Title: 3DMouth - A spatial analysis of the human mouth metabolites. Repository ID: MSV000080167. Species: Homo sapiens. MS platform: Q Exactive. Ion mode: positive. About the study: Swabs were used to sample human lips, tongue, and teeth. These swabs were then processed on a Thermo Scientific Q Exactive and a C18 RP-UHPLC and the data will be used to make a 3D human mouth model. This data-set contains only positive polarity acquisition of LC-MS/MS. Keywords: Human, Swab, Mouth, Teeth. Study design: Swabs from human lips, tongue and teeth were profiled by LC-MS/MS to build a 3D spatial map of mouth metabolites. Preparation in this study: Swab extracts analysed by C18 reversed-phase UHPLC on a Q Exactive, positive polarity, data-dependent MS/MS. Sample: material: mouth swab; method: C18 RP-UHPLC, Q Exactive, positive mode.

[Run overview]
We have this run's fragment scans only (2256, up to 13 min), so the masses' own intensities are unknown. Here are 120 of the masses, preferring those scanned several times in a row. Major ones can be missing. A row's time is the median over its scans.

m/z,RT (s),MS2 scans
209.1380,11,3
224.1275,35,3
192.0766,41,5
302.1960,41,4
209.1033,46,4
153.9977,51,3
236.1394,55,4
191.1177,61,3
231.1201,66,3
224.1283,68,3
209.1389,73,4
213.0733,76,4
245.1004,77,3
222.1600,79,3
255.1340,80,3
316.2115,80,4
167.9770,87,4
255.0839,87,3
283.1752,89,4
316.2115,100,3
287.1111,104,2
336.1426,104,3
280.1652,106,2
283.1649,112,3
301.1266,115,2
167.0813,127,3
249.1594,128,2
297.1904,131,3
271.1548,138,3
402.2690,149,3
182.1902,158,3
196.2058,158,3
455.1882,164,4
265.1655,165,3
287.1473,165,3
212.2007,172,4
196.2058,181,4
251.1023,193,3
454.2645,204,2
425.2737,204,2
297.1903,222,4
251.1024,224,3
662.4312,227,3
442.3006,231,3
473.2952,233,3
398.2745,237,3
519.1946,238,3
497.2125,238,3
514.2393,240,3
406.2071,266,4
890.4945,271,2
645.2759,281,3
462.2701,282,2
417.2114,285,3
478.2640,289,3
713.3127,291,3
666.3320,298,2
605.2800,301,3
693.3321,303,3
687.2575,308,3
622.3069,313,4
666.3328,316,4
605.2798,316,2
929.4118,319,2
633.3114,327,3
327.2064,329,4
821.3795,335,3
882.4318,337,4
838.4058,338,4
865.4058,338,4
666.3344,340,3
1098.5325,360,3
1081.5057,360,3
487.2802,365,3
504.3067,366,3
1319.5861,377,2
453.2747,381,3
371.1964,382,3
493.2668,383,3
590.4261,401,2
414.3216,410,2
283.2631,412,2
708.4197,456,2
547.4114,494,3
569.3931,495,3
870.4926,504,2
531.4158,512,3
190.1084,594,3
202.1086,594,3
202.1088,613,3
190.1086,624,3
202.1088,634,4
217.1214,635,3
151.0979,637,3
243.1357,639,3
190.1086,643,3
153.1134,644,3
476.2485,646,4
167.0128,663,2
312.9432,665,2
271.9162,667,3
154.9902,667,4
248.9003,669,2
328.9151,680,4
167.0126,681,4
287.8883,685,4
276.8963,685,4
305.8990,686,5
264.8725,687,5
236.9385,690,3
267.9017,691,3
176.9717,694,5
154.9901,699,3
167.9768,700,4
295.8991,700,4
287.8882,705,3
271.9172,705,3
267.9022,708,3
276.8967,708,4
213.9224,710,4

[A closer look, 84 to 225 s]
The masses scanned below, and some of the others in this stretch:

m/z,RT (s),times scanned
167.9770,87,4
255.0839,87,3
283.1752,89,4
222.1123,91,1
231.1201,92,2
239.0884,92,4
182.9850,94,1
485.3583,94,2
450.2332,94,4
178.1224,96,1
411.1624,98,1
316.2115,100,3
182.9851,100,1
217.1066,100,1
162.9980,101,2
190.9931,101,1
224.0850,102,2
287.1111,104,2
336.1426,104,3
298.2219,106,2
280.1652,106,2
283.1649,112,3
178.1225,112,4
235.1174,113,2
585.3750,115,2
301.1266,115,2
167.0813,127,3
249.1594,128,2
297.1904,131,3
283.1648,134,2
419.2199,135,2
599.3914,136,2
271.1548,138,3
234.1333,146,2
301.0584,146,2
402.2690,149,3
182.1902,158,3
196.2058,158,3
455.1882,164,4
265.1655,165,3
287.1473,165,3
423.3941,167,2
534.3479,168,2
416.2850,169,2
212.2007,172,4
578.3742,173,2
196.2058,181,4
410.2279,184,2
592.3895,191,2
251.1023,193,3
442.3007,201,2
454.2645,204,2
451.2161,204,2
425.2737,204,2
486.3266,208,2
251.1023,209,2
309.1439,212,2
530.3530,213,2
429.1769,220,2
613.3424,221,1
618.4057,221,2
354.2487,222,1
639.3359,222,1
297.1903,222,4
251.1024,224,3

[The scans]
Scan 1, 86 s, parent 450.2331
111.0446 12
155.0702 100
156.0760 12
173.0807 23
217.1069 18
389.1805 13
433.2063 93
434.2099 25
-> [M+NH4]+ of C20H32O10, probably 1,4,7,14,17,20-hexaoxacyclohexacosane-8,13,21,26-tetrone, O=C1CCCCC(=O)OCCOCCOC(=O)CCCCC(=O)OCCOCCO1. Estimated probability 0.73.
Possible structures for C20H32O10 [M+NH4]+ (probability): 1,4,7,14,17,20-hexaoxacyclohexacosane-8,13,21,26-tetrone, O=C1CCCCC(=O)OCCOCCOC(=O)CCCCC(=O)OCCOCCO1: 0.73 | none of these: 0.27
Annotated peaks: 111.0446 C6H7O2+ | 173.0807 C8H13O4+ | 217.1069 C10H17O5+ | 389.1805 C18H29O9+ (C2H7NO lost) | 433.2063 C20H33O10+ (NH3 lost)

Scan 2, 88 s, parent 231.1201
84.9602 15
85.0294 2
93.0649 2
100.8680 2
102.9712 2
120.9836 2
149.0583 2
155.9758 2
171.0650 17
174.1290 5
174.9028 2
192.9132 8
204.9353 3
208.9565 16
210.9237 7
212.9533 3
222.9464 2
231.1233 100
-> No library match. No confident formula.

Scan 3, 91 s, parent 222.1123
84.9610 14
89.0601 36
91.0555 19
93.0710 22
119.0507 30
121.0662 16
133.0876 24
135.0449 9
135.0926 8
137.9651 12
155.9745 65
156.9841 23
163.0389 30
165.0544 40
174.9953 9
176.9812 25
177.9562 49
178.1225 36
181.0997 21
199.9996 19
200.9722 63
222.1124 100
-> Composition C12H16NO3+; not identified further. A better scan would help confirm this.

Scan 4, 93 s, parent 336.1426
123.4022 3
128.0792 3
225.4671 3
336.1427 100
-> Composition C16H19N5NaO2+; not identified further. A better scan would help confirm this.

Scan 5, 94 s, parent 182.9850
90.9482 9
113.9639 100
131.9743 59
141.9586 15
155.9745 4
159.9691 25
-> Likely inorganic or metal-containing ion. Estimated probability 0.80.

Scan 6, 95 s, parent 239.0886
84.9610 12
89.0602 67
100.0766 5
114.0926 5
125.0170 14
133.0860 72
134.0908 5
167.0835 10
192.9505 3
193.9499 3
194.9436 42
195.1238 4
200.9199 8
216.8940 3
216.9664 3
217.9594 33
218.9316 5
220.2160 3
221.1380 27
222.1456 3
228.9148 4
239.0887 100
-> Tentative composition C10H16NaO5+. Another ion of the same compound would help confirm this.

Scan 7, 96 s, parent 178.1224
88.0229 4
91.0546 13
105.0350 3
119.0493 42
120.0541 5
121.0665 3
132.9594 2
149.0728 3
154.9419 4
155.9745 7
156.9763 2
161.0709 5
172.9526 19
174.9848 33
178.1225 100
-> Composition C11H16NO+; not identified further.

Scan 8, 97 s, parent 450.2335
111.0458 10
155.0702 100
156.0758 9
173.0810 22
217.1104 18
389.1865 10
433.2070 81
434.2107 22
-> [M+NH4]+ of C20H32O10, probably 1,4,7,14,17,20-hexaoxacyclohexacosane-8,13,21,26-tetrone, O=C1CCCCC(=O)OCCOCCOC(=O)CCCCC(=O)OCCOCCO1. Estimated probability 0.73. Class: Carboxylic acids and derivatives.
Possible structures for C20H32O10 [M+NH4]+ (probability): 1,4,7,14,17,20-hexaoxacyclohexacosane-8,13,21,26-tetrone, O=C1CCCCC(=O)OCCOCCOC(=O)CCCCC(=O)OCCOCCO1: 0.73 | none of these: 0.27
Annotated peaks: 173.0810 C8H13O4+ | 433.2070 C20H33O10+ (NH3 lost)

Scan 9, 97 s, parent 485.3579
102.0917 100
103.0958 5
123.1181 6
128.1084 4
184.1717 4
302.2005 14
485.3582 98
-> [M+H]+ of C26H48N2O6, probably CC1(C)CC(OC(=O)CCC(=O)OC2CC(C)(C)N(CCO)C(C)(C)C2)CC(C)(C)N1CCO. Estimated probability 0.72.
Possible structures for C26H48N2O6 [M+H]+ (probability): CC1(C)CC(OC(=O)CCC(=O)OC2CC(C)(C)N(CCO)C(C)(C)C2)CC(C)(C)N1CCO: 0.72 | CCON1C(C)(C)CC(OC(=O)CCC(=O)OC2CC(C)(C)N(OCC)C(C)(C)C2)CC1(C)C: 0.04 | none of these: 0.24
Annotated peaks: 102.0917 C5H12NO+ | 123.1181 C9H15+ | 128.1084 C7H14NO+ | 485.3582 C26H49N2O6+ (precursor)

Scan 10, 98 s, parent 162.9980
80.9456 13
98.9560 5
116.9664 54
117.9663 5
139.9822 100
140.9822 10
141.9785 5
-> Likely inorganic or metal-containing ion. Estimated probability 0.80.

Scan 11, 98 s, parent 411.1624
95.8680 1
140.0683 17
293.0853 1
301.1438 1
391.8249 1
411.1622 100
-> Composition C18H28NaO9+; not identified further. Another ion of the same compound would help confirm this.

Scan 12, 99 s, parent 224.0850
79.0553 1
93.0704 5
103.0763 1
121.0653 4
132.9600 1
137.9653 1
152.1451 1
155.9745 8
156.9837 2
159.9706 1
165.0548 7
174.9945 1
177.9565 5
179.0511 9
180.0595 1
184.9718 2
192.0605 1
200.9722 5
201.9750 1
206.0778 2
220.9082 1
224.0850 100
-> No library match. No confident formula. Neutral losses: CH4O to 192.0605. Small ions: 93.0704 C7H9+, 79.0553 C6H7+.

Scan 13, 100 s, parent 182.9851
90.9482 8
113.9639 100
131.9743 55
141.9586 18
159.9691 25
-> Likely inorganic or metal-containing ion. Estimated probability 0.80.

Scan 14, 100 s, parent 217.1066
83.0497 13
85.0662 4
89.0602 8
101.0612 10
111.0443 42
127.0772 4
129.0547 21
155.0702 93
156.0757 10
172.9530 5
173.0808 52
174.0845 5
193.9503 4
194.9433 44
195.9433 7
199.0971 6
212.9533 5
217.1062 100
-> Tentatively Lactone G (AA-DEG), O=C1CCCCC(=O)OCCOCCO1 (C10H16O5, [M+H]+). A better scan would help confirm this. Estimated probability 0.57.
Possible structures for C10H16O5 [M+H]+ (probability): Lactone G (AA-DEG), O=C1CCCCC(=O)OCCOCCO1: 0.57 | none of these: 0.43
Annotated peaks: 83.0497 C5H7O+ (C5H10O4 lost) | 85.0662 C5H9O+ (C5H8O4 lost) | 89.0602 C4H9O2+ (C6H8O3 lost) | 101.0612 C5H9O2+ (C5H8O3 lost) | 111.0443 C6H7O2+ (C4H10O3 lost) | 129.0547 C6H9O3+ (C4H8O2 lost) | 173.0808 C8H13O4+ (C2H4O lost) | 199.0971 C10H15O4+ (H2O lost) | 217.1062 C10H17O5+ (precursor)

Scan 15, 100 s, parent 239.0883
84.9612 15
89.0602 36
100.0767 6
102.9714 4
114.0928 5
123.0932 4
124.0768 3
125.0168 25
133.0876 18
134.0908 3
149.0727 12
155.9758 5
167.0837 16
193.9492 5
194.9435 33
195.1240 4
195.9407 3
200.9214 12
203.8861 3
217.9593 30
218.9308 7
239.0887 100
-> Composition C10H16NaO5+; not identified further. Another ion of the same compound would help confirm this. Much of the strong signal is not assigned to this ion.

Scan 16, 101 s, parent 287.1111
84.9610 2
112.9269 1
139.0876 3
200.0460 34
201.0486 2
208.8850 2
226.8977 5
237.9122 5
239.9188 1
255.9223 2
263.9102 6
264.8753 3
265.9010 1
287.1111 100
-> Ion C12H16N4NaO3+, likely [M+Na]+ of C12H16N4O3; structure open. Another ion of the same compound would help confirm this. Estimated probability 0.79.
Annotated peaks: 139.0876 C7H11N2O+ (C5H5N2NaO2 lost) | 200.0460 C10H6N3O2+ | 287.1111 C12H16N4NaO3+ (precursor)

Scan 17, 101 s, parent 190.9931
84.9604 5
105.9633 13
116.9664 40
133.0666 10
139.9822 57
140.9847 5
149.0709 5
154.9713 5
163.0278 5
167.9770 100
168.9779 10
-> Likely inorganic or metal-containing ion. Estimated probability 0.80.

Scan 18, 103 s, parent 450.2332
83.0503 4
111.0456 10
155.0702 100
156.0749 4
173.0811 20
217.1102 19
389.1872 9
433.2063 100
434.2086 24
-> [M+NH4]+ of C20H32O10, probably 1,4,7,14,17,20-hexaoxacyclohexacosane-8,13,21,26-tetrone, O=C1CCCCC(=O)OCCOCCOC(=O)CCCCC(=O)OCCOCCO1. Estimated probability 0.74.
Possible structures for C20H32O10 [M+NH4]+ (probability): 1,4,7,14,17,20-hexaoxacyclohexacosane-8,13,21,26-tetrone, O=C1CCCCC(=O)OCCOCCOC(=O)CCCCC(=O)OCCOCCO1: 0.74 | none of these: 0.26
Annotated peaks: 83.0503 C5H7O+ | 111.0456 C6H7O2+ | 173.0811 C8H13O4+ | 433.2063 C20H33O10+ (NH3 lost)

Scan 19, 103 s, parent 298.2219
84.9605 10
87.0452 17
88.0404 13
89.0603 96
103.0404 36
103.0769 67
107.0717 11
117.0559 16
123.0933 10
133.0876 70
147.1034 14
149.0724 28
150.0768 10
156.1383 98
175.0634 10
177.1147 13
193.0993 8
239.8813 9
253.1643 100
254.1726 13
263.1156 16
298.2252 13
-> Tentative composition C13H32NO6+. A better scan would help confirm this. Estimated probability 0.75.
Annotated peaks: 87.0452 C4H7O2+ | 89.0603 C4H9O2+ | 103.0404 C4H7O3+ | 103.0769 C5H11O2+ | 107.0717 C4H11O3+ (C9H21NO3 lost) | 117.0559 C5H9O3+ | 156.1383 C9H18NO+ | 253.1643 C11H25O6+ (C2H7N lost) | 298.2252 C13H32NO6+ (precursor)

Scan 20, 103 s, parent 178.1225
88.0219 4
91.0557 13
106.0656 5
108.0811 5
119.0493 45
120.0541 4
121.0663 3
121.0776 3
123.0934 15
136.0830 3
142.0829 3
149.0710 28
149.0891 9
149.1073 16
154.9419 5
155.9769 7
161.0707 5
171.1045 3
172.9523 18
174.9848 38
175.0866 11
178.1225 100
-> Tentative composition C11H16NO+.

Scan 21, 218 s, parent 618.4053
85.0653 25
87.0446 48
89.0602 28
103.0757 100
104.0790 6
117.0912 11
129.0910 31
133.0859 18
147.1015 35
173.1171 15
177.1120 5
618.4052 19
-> Tentatively C=CCOCCOCCOCCOCCOCCOCCOCCOCCOCCOCCOCCOCCOC (C28H56O13, [M+NH4]+). Estimated probability 0.58.
Possible structures for C28H56O13 [M+NH4]+ (probability): C=CCOCCOCCOCCOCCOCCOCCOCCOCCOCCOCCOCCOCCOC: 0.58 | COCCOCCOCCOCCOCCOCCOCCOCCOCCOCCOCCOC1CCCCO1: 0.05 | C=COCCCOCCOCCOCCOCCOCCOCCOCCOCCOCCOCCOCCOC: 0.03 | none of these: 0.34
Annotated peaks: 85.0653 C5H9O+ | 87.0446 C4H7O2+ | 89.0602 C4H9O2+ | 103.0757 C5H11O2+ | 117.0912 C6H13O2+ | 129.0910 C7H13O2+ | 147.1015 C7H15O3+ | 173.1171 C9H17O3+ | 177.1120 C8H17O4+ | 618.4052 C28H60NO13+ (precursor)

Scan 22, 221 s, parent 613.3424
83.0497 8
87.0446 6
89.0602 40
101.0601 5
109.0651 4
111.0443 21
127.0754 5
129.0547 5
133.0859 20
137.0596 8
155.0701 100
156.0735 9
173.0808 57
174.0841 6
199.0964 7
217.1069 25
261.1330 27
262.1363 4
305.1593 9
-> Tentative composition C28H53O14+. Estimated probability 0.90.
Annotated peaks: 83.0497 C5H7O+ | 87.0446 C4H7O2+ | 89.0602 C4H9O2+ | 101.0601 C5H9O2+ | 109.0651 C7H9O+ | 111.0443 C6H7O2+ | 127.0754 C7H11O2+ | 129.0547 C6H9O3+ | 137.0596 C8H9O2+ | 173.0808 C8H13O4+ | 199.0964 C10H15O4+ | 217.1069 C10H17O5+ | 261.1330 C12H21O6+ | 305.1593 C14H25O7+

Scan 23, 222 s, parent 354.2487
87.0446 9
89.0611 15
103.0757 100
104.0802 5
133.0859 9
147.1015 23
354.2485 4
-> Ion C16H36NO7+, likely [M+NH4]+ of C16H32O7; structure open. Estimated probability 0.88. Class: Organooxygen compounds.
Annotated peaks: 87.0446 C4H7O2+ | 89.0611 C4H9O2+ | 103.0757 C5H11O2+ | 147.1015 C7H15O3+ | 354.2485 C16H36NO7+ (precursor)

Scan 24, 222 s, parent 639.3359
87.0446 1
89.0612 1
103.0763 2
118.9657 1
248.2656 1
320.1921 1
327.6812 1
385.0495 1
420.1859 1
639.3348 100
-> Comes out with scan 21, and the two masses fit one molecule, C28H56O13, as [M+NH4]+ there and [M+K]+ here. Tentatively C=CCOCCOCCOCCOCCOCCOCCOCCOCCOCCOCCOCCOCCOC (C28H56O13, [M+K]+). Another ion of the same compound would help confirm this. Estimated probability 0.53.
Annotated peaks: 87.0446 C4H7O2+ | 89.0612 C4H9O2+ | 103.0763 C5H11O2+ | 639.3348 C28H56KO13+ (precursor)

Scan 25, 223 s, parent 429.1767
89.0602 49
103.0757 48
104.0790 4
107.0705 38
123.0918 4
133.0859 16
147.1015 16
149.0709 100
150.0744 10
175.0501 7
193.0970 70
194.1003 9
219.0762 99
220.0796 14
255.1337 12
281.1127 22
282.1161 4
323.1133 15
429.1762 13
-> Tentative composition C21H25N4O6+. Estimated probability 0.56.
Possible structures for C21H24N4O6 [M+H]+ (probability): Cc1ccc(NC(=O)Nc2ccc(C)c(NC(=O)OCCOCCO)c2)cc1N=C=O (in silico): 0.14 | none of these: 0.86
Annotated peaks: 103.0757 C5H11O2+ | 107.0705 C4H11O3+ | 123.0918 C7H11N2+ | 147.1015 C7H15O3+ | 149.0709 C8H9N2O+ | 175.0501 C9H7N2O2+ | 193.0970 C10H13N2O2+ | 219.0762 C11H11N2O3+ | 255.1337 C12H19N2O4+ (C9H6N2O2 lost) | 281.1127 C13H17N2O5+ (C8H8N2O lost) | 323.1133 C17H15N4O3+ (C4H10O3 lost) | 429.1762 C21H25N4O6+ (precursor)

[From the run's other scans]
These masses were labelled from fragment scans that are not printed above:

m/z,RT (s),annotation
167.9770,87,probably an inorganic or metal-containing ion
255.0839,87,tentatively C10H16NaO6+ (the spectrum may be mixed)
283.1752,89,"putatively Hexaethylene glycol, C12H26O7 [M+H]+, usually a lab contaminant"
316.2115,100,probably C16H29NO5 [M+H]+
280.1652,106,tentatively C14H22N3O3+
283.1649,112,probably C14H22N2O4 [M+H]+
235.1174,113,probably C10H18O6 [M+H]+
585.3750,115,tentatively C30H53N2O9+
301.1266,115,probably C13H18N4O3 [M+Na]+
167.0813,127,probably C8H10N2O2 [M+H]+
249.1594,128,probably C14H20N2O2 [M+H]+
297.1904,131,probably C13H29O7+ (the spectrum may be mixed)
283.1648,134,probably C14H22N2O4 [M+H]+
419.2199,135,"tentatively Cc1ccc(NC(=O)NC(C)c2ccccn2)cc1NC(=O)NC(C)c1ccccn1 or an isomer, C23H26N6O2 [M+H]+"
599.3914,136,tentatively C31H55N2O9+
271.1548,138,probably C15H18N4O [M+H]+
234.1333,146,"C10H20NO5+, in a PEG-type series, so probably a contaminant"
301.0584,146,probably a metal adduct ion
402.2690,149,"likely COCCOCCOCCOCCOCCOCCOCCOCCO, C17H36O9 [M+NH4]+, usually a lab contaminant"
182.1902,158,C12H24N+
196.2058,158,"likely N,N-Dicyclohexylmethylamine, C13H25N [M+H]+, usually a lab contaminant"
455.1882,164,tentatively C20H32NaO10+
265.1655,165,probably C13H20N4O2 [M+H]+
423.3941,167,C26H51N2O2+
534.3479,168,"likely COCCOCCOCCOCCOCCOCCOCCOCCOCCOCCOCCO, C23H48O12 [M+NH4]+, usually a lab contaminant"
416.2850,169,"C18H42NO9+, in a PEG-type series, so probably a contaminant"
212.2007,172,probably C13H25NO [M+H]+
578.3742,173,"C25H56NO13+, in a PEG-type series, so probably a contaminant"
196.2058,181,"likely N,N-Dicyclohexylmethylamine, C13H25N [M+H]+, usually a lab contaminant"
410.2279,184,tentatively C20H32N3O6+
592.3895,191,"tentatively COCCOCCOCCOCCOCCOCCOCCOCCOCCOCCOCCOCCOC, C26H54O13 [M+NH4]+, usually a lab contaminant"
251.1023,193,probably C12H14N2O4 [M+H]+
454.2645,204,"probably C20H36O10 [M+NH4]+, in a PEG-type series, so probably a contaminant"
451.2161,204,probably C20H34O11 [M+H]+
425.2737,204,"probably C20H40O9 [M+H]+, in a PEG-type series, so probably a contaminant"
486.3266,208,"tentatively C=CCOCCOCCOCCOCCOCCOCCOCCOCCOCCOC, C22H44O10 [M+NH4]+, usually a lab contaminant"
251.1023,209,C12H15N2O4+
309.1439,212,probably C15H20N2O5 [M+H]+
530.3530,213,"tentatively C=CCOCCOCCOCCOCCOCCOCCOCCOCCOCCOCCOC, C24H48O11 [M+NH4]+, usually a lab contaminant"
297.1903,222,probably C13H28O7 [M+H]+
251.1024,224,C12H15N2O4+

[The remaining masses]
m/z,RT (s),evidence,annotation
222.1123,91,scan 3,probably C12H16NO3+
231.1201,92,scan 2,unassigned
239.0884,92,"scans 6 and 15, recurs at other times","tentatively C10H16NaO5+ (perhaps background, or a peak's tail)"
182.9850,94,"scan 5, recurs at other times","probably an inorganic or metal-containing ion (perhaps background, or a peak's tail)"
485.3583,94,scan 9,"likely CC1(C)CC(OC(=O)CCC(=O)OC2CC(C)(C)N(CCO)C(C)(C)C2)CC(C)(C)N1CCO, C26H48N2O6 [M+H]+, usually a lab contaminant"
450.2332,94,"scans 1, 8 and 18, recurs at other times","likely 1,4,7,14,17,20-hexaoxacyclohexacosane-8,13,21,26-tetrone, C20H32O10 [M+NH4]+, usually a lab contaminant (perhaps background, or a peak's tail)"
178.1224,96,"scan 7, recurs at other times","probably C11H16NO+ (perhaps background, or a peak's tail)"
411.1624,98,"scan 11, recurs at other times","probably C18H28NaO9+ (perhaps background, or a peak's tail)"
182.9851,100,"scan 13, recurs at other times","probably an inorganic or metal-containing ion (perhaps background, or a peak's tail)"
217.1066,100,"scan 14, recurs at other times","tentatively Lactone G (AA-DEG), C10H16O5 [M+H]+, usually a lab contaminant (perhaps background, or a peak's tail)"
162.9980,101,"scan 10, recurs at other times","probably an inorganic or metal-containing ion (perhaps background, or a peak's tail)"
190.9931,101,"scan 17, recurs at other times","probably an inorganic or metal-containing ion (perhaps background, or a peak's tail)"
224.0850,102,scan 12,unassigned
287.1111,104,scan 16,probably C12H16N4O3 [M+Na]+
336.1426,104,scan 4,probably C16H19N5NaO2+
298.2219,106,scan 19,"tentatively C13H32NO6+, in a PEG-type series, so probably a contaminant"
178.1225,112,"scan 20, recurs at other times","tentatively C11H16NO+ (perhaps background, or a peak's tail)"
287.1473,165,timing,probably [M+Na]+ of the molecule that gives 265.1655 (C13H20N4O2)
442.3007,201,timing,"probably [M+NH4]+ of the molecule that gives 425.2737 (C20H40O9), in a PEG-type series, so probably a contaminant"
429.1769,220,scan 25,tentatively C21H25N4O6+
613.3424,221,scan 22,"tentatively C28H53O14+, in a PEG-type series, so probably a contaminant"
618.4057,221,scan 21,"tentatively C=CCOCCOCCOCCOCCOCCOCCOCCOCCOCCOCCOCCOCCOC, C28H56O13 [M+NH4]+, usually a lab contaminant"
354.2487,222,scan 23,"probably C16H32O7 [M+NH4]+, in a PEG-type series, so probably a contaminant"
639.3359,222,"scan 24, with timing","probably [M+K]+ of the molecule that gives 618.4057 (tentatively C=CCOCCOCCOCCOCCOCCOCCOCCOCCOCCOCCOCCOCCOC), usually a lab contaminant"

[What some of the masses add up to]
- At 165 s, 2 masses probably come from one molecule, C13H20N4O2: 265.1655 [M+H]+ and 287.1473 [M+Na]+.
- At 204 s, 2 masses probably come from one molecule, C20H40O9, in a PEG-type series, so probably a contaminant: 425.2737 [M+H]+ and 442.3007 [M+NH4]+.
- At 221 s, 2 masses probably come from one molecule, tentatively C=CCOCCOCCOCCOCCOCCOCCOCCOCCOCCOCCOCCOCCOC (C28H56O13), usually a lab contaminant: 618.4057 [M+NH4]+ and 639.3359 [M+K]+.